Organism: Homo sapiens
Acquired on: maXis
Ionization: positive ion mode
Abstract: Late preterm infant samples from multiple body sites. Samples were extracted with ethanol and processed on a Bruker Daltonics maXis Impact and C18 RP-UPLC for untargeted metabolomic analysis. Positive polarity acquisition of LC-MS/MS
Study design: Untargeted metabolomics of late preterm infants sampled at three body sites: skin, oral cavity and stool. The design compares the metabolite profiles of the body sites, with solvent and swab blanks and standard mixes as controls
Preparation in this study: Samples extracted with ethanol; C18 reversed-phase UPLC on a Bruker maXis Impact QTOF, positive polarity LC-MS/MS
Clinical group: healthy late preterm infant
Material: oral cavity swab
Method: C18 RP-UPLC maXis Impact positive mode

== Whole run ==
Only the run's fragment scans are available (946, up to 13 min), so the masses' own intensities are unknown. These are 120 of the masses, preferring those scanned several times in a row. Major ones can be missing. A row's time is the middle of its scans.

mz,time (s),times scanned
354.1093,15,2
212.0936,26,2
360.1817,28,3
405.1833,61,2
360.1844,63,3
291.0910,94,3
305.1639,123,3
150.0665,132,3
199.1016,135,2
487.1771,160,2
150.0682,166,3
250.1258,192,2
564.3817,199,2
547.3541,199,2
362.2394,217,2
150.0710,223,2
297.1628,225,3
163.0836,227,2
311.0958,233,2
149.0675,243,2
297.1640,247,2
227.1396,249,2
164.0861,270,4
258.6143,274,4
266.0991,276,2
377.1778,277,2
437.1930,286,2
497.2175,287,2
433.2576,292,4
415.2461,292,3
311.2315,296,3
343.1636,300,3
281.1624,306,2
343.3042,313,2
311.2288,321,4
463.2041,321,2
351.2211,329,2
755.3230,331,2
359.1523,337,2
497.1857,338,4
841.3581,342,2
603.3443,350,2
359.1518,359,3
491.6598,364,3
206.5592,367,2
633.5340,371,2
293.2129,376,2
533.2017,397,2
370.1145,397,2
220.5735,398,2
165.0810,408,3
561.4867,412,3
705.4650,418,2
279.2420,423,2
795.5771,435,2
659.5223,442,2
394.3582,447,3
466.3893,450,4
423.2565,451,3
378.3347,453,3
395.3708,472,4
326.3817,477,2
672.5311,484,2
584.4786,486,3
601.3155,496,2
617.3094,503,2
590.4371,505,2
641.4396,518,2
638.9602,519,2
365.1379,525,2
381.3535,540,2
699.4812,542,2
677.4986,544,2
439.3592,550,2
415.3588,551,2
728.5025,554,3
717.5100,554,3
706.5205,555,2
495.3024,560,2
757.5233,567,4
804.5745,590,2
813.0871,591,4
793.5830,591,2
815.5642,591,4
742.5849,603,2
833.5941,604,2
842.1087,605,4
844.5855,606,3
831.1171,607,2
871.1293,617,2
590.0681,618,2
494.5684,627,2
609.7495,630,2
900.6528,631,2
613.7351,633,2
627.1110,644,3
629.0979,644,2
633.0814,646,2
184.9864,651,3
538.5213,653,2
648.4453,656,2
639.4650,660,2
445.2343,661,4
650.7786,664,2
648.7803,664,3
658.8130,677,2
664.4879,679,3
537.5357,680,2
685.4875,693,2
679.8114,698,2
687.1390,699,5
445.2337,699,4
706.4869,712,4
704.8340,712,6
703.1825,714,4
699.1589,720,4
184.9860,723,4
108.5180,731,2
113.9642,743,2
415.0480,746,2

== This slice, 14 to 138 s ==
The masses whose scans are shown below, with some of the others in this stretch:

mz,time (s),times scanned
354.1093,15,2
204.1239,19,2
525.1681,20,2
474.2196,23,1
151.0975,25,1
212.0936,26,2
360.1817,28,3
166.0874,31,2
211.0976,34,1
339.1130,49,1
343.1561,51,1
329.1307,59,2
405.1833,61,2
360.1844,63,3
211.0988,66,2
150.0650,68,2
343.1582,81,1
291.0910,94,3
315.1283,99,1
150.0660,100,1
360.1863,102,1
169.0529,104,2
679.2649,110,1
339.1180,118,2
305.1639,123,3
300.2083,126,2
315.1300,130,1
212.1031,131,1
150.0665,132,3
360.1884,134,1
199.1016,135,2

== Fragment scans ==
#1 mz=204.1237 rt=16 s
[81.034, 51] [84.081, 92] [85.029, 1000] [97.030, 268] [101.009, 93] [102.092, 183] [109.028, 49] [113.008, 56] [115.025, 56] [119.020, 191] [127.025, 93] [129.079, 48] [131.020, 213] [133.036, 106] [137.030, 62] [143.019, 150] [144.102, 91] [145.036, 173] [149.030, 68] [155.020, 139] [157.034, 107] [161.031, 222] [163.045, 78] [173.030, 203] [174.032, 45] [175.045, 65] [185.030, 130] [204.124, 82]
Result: Ion formula probably C9H18NO4+.
Peak formulas, by exact mass:
  204.124 precursor
  144.102 C7H14NO2+ (loss of C2H4O2)
  109.028 C6H5O2+
  102.092 C5H12NO+ (loss of C4H6O3)
  97.030 C5H5O2+
  85.029 C4H5O2+ (loss of C5H13NO2)
  84.081 C5H10N+ (loss of C4H8O4)
  81.034 C5H5O+

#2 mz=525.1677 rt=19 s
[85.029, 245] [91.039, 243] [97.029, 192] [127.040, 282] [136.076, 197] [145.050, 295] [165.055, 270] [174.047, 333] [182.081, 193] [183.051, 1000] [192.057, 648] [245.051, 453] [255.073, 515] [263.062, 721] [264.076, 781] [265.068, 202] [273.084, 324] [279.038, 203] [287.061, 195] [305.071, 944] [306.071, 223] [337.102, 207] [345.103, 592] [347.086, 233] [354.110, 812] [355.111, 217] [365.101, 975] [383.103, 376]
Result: Neutral losses: C6H12O6 to 345.103. Small ions: 91.039 C3H7O3+. No formula scored well. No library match.

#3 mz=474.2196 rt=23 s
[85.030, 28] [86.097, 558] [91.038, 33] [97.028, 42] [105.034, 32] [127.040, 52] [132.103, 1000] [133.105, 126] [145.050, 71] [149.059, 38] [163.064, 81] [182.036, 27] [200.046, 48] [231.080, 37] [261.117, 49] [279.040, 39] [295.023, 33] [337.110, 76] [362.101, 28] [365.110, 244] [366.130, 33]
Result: Ion formula probably C18H36NO13+. Another ion of the same compound would help confirm this.
Peak formulas, by exact mass:
  145.050 C6H9O4+
  132.103 C6H14NO2+
  127.040 C6H7O3+
  97.028 C5H5O2+
  86.097 C5H12N+

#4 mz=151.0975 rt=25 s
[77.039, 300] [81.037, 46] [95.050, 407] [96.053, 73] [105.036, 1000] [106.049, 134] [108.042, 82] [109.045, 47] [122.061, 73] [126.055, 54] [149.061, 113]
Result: Composition C6H15O4+; not identified further. Much of the strong signal is not assigned to this ion.

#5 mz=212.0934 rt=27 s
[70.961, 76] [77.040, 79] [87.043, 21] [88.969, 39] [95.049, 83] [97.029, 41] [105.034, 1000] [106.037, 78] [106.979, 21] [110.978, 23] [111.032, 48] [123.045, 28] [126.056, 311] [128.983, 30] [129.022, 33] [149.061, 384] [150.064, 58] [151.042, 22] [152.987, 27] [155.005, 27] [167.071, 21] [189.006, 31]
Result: Composition C10H14NO4+; not identified further. A better scan would help confirm this.
Peak formulas, by exact mass:
  149.061 C9H9O2+ (loss of CH5NO2)
  126.056 C6H8NO2+ (loss of C4H6O2)
  105.034 C7H5O+ (loss of C3H9NO3)
  97.029 C5H5O2+ (loss of C5H9NO2)
  95.049 C6H7O+ (loss of C4H7NO3)
  77.040 C6H5+ (loss of C4H9NO4)

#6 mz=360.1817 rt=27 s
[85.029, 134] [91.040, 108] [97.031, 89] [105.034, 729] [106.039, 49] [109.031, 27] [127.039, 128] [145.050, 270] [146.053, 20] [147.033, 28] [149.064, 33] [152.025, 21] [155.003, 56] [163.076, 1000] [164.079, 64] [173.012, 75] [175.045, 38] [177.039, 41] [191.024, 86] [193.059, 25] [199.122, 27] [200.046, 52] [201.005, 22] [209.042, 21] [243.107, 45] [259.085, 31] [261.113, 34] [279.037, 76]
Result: Tentatively Di(propylene glycol) dibenzoate, CC(COCC(C)OC(=O)c1ccccc1)OC(=O)c1ccccc1 or a related isomer (C20H22O5, [M+NH4]+). Class: Benzene and substituted derivatives.
Possible structures for C20H22O5 [M+NH4]+ (probability):
  Di(propylene glycol) dibenzoate, CC(COCC(C)OC(=O)c1ccccc1)OC(=O)c1ccccc1 (0.31)
  2-(2-benzoyloxypropoxy)propyl benzoate, CC(COC(=O)c1ccccc1)OCC(C)OC(=O)c1ccccc1 (0.17)
  2-(1-benzoyloxypropan-2-yloxy)propyl benzoate, CC(COC(=O)c1ccccc1)OC(C)COC(=O)c1ccccc1 (0.09)
  3-(3-benzoyloxypropoxy)propyl benzoate, O=C(OCCCOCCCOC(=O)c1ccccc1)c1ccccc1 (0.05)
  not listed (0.38)
Peak formulas, by exact mass:
  163.076 C10H11O2+ (loss of C10H15NO3)
  145.050 C6H9O4+
  127.039 C6H7O3+
  105.034 C7H5O+
  97.031 C5H5O2+
  91.040 C3H7O3+
  85.029 C4H5O2+

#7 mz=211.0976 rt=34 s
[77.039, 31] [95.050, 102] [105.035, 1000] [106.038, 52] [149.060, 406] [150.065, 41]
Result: [M+H]+ of C11H14O4, probably 2-(2-Hydroxyethoxy)ethyl benzoate, O=C(OCCOCCO)c1ccccc1. Class: Benzene and substituted derivatives.
Possible structures for C11H14O4 [M+H]+ (probability):
  2-(2-Hydroxyethoxy)ethyl benzoate, O=C(OCCOCCO)c1ccccc1 (0.75)
  not listed (0.25)
Peak formulas, by exact mass:
  149.060 C9H9O2+ (piece *CCOC(=O)c1ccccc1)
  105.035 C7H5O+ benzoyl
  95.050 C6H7O+ (loss of C5H8O3)

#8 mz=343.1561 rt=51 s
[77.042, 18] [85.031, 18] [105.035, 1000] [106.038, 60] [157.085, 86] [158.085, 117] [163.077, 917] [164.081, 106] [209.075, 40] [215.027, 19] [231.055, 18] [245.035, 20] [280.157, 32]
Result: Ion C20H23O5+, likely [M+H]+ of C20H22O5; structure open. A better scan would help confirm this.
Possible structures for C20H22O5 [M+H]+ (probability):
  Di(propylene glycol) dibenzoate, CC(COCC(C)OC(=O)c1ccccc1)OC(=O)c1ccccc1 (0.25)
  3-(2-benzoyloxypropoxy)propyl benzoate, CC(COCCCOC(=O)c1ccccc1)OC(=O)c1ccccc1 (0.09)
  3-(3-benzoyloxypropoxy)propyl benzoate, O=C(OCCCOCCCOC(=O)c1ccccc1)c1ccccc1 (0.08)
  2-(2-benzoyloxypropoxy)propyl benzoate, CC(COC(=O)c1ccccc1)OCC(C)OC(=O)c1ccccc1 (0.07)
  not listed (0.51)
Peak formulas, by exact mass:
  163.077 C10H11O2+ (loss of C10H12O3)
  105.035 C7H5O+

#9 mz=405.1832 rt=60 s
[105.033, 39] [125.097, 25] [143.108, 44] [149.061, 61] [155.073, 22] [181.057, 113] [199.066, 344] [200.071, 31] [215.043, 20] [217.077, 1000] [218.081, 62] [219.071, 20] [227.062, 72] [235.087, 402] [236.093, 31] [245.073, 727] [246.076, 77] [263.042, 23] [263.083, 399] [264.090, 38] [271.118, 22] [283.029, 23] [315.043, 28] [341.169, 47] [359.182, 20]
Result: Candidate ion formulas, none certain: C24H25N2O4+ 0.54; C21H29N2O4S+ 0.33. If right, neutral C24H24N2O4, [M+H]+. If C24H25N2O4+: fragment formulas: 341.169 C23H21N2O+, 263.083 C16H11N2O2+, 245.073 C16H9N2O+, 235.087 C15H11N2O+, 217.077 C15H9N2+, 149.061 C9H9O2+, 143.108 C8H15O2+. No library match.

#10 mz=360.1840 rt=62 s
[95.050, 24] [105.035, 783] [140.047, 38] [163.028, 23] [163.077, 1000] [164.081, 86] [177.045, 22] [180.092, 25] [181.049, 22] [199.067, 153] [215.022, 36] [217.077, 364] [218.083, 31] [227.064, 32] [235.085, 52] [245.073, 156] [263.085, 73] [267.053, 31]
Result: Ion formula probably C20H26NO5+. Class: Benzene and substituted derivatives.
Peak formulas, by exact mass:
  163.077 C10H11O2+ (loss of C10H15NO3)
  105.035 C7H5O+

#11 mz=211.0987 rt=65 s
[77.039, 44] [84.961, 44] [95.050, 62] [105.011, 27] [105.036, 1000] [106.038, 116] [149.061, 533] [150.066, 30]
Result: [M+H]+ of C11H14O4, probably 2-(2-Hydroxyethoxy)ethyl benzoate, O=C(OCCOCCO)c1ccccc1. Class: Benzene and substituted derivatives.
Possible structures for C11H14O4 [M+H]+ (probability):
  2-(2-Hydroxyethoxy)ethyl benzoate, O=C(OCCOCCO)c1ccccc1 (0.75)
  not listed (0.25)
Peak formulas, by exact mass:
  149.061 C9H9O2+ (piece *CCOC(=O)c1ccccc1)
  105.036 C7H5O+ benzoyl
  95.050 C6H7O+ (loss of C5H8O3)
  77.039 C6H5+ phenyl

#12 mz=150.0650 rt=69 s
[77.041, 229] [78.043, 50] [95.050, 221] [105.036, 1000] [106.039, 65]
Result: Ion formula probably C7H8N3O+. A better scan would help confirm this. Much of the strong signal is not assigned to this ion.

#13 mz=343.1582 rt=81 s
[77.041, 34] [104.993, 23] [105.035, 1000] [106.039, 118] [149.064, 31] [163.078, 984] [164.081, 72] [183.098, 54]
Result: Tentatively Di(propylene glycol) dibenzoate, CC(COCC(C)OC(=O)c1ccccc1)OC(=O)c1ccccc1 (C20H22O5, [M+H]+). Class: Benzene and substituted derivatives.
Possible structures for C20H22O5 [M+H]+ (probability):
  Di(propylene glycol) dibenzoate, CC(COCC(C)OC(=O)c1ccccc1)OC(=O)c1ccccc1 (0.60)
  2-(2-benzoyloxypropoxy)propyl benzoate, CC(COC(=O)c1ccccc1)OCC(C)OC(=O)c1ccccc1 (0.11)
  3-(3-benzoyloxypropoxy)propyl benzoate, O=C(OCCCOCCCOC(=O)c1ccccc1)c1ccccc1 (0.10)
  2-(1-benzoyloxypropan-2-yloxy)propyl benzoate, CC(COC(=O)c1ccccc1)OC(C)COC(=O)c1ccccc1 (0.09)
  not listed (0.10)
Peak formulas, by exact mass:
  163.078 C10H11O2+ (loss of C10H12O3)
  105.035 C7H5O+

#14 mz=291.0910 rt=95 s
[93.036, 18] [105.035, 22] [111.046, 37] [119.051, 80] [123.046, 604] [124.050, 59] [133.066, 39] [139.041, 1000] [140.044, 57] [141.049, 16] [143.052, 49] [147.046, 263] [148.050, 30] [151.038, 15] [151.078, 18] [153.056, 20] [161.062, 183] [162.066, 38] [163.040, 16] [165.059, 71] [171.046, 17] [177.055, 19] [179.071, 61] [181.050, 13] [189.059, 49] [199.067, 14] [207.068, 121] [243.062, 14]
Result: Candidate ion formulas, none certain: C13H15N4O2S+ 0.41. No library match.

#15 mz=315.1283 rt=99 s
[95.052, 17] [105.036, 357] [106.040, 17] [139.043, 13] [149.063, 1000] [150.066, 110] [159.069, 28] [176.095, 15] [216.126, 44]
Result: Candidate ion formulas, none certain: C16H19N4OS+ 0.19. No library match.

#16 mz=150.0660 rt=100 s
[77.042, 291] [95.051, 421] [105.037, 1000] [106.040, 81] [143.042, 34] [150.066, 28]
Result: Ion C7H8N3O+, likely [M+H]+ of C7H7N3O; structure open. Much of the strong signal is not assigned to this ion.

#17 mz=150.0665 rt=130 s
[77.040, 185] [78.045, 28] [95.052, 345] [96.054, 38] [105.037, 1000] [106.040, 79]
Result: Ion C7H8N3O+, likely [M+H]+ of C7H7N3O; structure open. Much of the strong signal is not assigned to this ion.

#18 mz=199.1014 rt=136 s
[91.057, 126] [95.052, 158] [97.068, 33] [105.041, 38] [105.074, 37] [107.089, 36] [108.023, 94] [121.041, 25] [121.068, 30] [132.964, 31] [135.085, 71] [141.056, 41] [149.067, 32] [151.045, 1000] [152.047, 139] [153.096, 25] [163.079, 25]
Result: Likely calcium adduct ion: CaC9H19O2+.

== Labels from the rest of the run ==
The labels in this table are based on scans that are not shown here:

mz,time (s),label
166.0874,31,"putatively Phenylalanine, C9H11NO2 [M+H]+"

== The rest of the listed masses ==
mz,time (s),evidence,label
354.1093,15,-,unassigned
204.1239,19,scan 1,tentatively C9H18NO4+
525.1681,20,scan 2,unassigned
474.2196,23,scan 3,tentatively C18H36NO13+
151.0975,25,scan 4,probably C6H15O4+ (the spectrum may be mixed)
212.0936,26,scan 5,probably C10H14NO4+
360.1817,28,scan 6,"tentatively Di(propylene glycol) dibenzoate or an isomer, C20H22O5 [M+NH4]+, usually a lab contaminant"
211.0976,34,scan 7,"likely 2-(2-Hydroxyethoxy)ethyl benzoate, C11H14O4 [M+H]+, usually a lab contaminant"
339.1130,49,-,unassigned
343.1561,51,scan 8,probably C20H22O5 [M+H]+
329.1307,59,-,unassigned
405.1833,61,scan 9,unassigned
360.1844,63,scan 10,tentatively C20H26NO5+
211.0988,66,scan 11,"likely 2-(2-Hydroxyethoxy)ethyl benzoate, C11H14O4 [M+H]+, usually a lab contaminant"
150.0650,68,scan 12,tentatively C7H8N3O+ (the spectrum may be mixed)
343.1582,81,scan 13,"tentatively Di(propylene glycol) dibenzoate, C20H22O5 [M+H]+, usually a lab contaminant"
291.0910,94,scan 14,unassigned
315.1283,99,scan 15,unassigned
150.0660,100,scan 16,probably C7H7N3O [M+H]+ (the spectrum may be mixed)
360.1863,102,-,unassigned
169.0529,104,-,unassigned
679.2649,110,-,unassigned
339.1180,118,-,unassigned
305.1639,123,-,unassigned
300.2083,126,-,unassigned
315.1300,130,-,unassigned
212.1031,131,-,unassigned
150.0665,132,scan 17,probably C7H7N3O [M+H]+ (the spectrum may be mixed)
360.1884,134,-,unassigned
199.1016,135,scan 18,probably a calcium adduct ion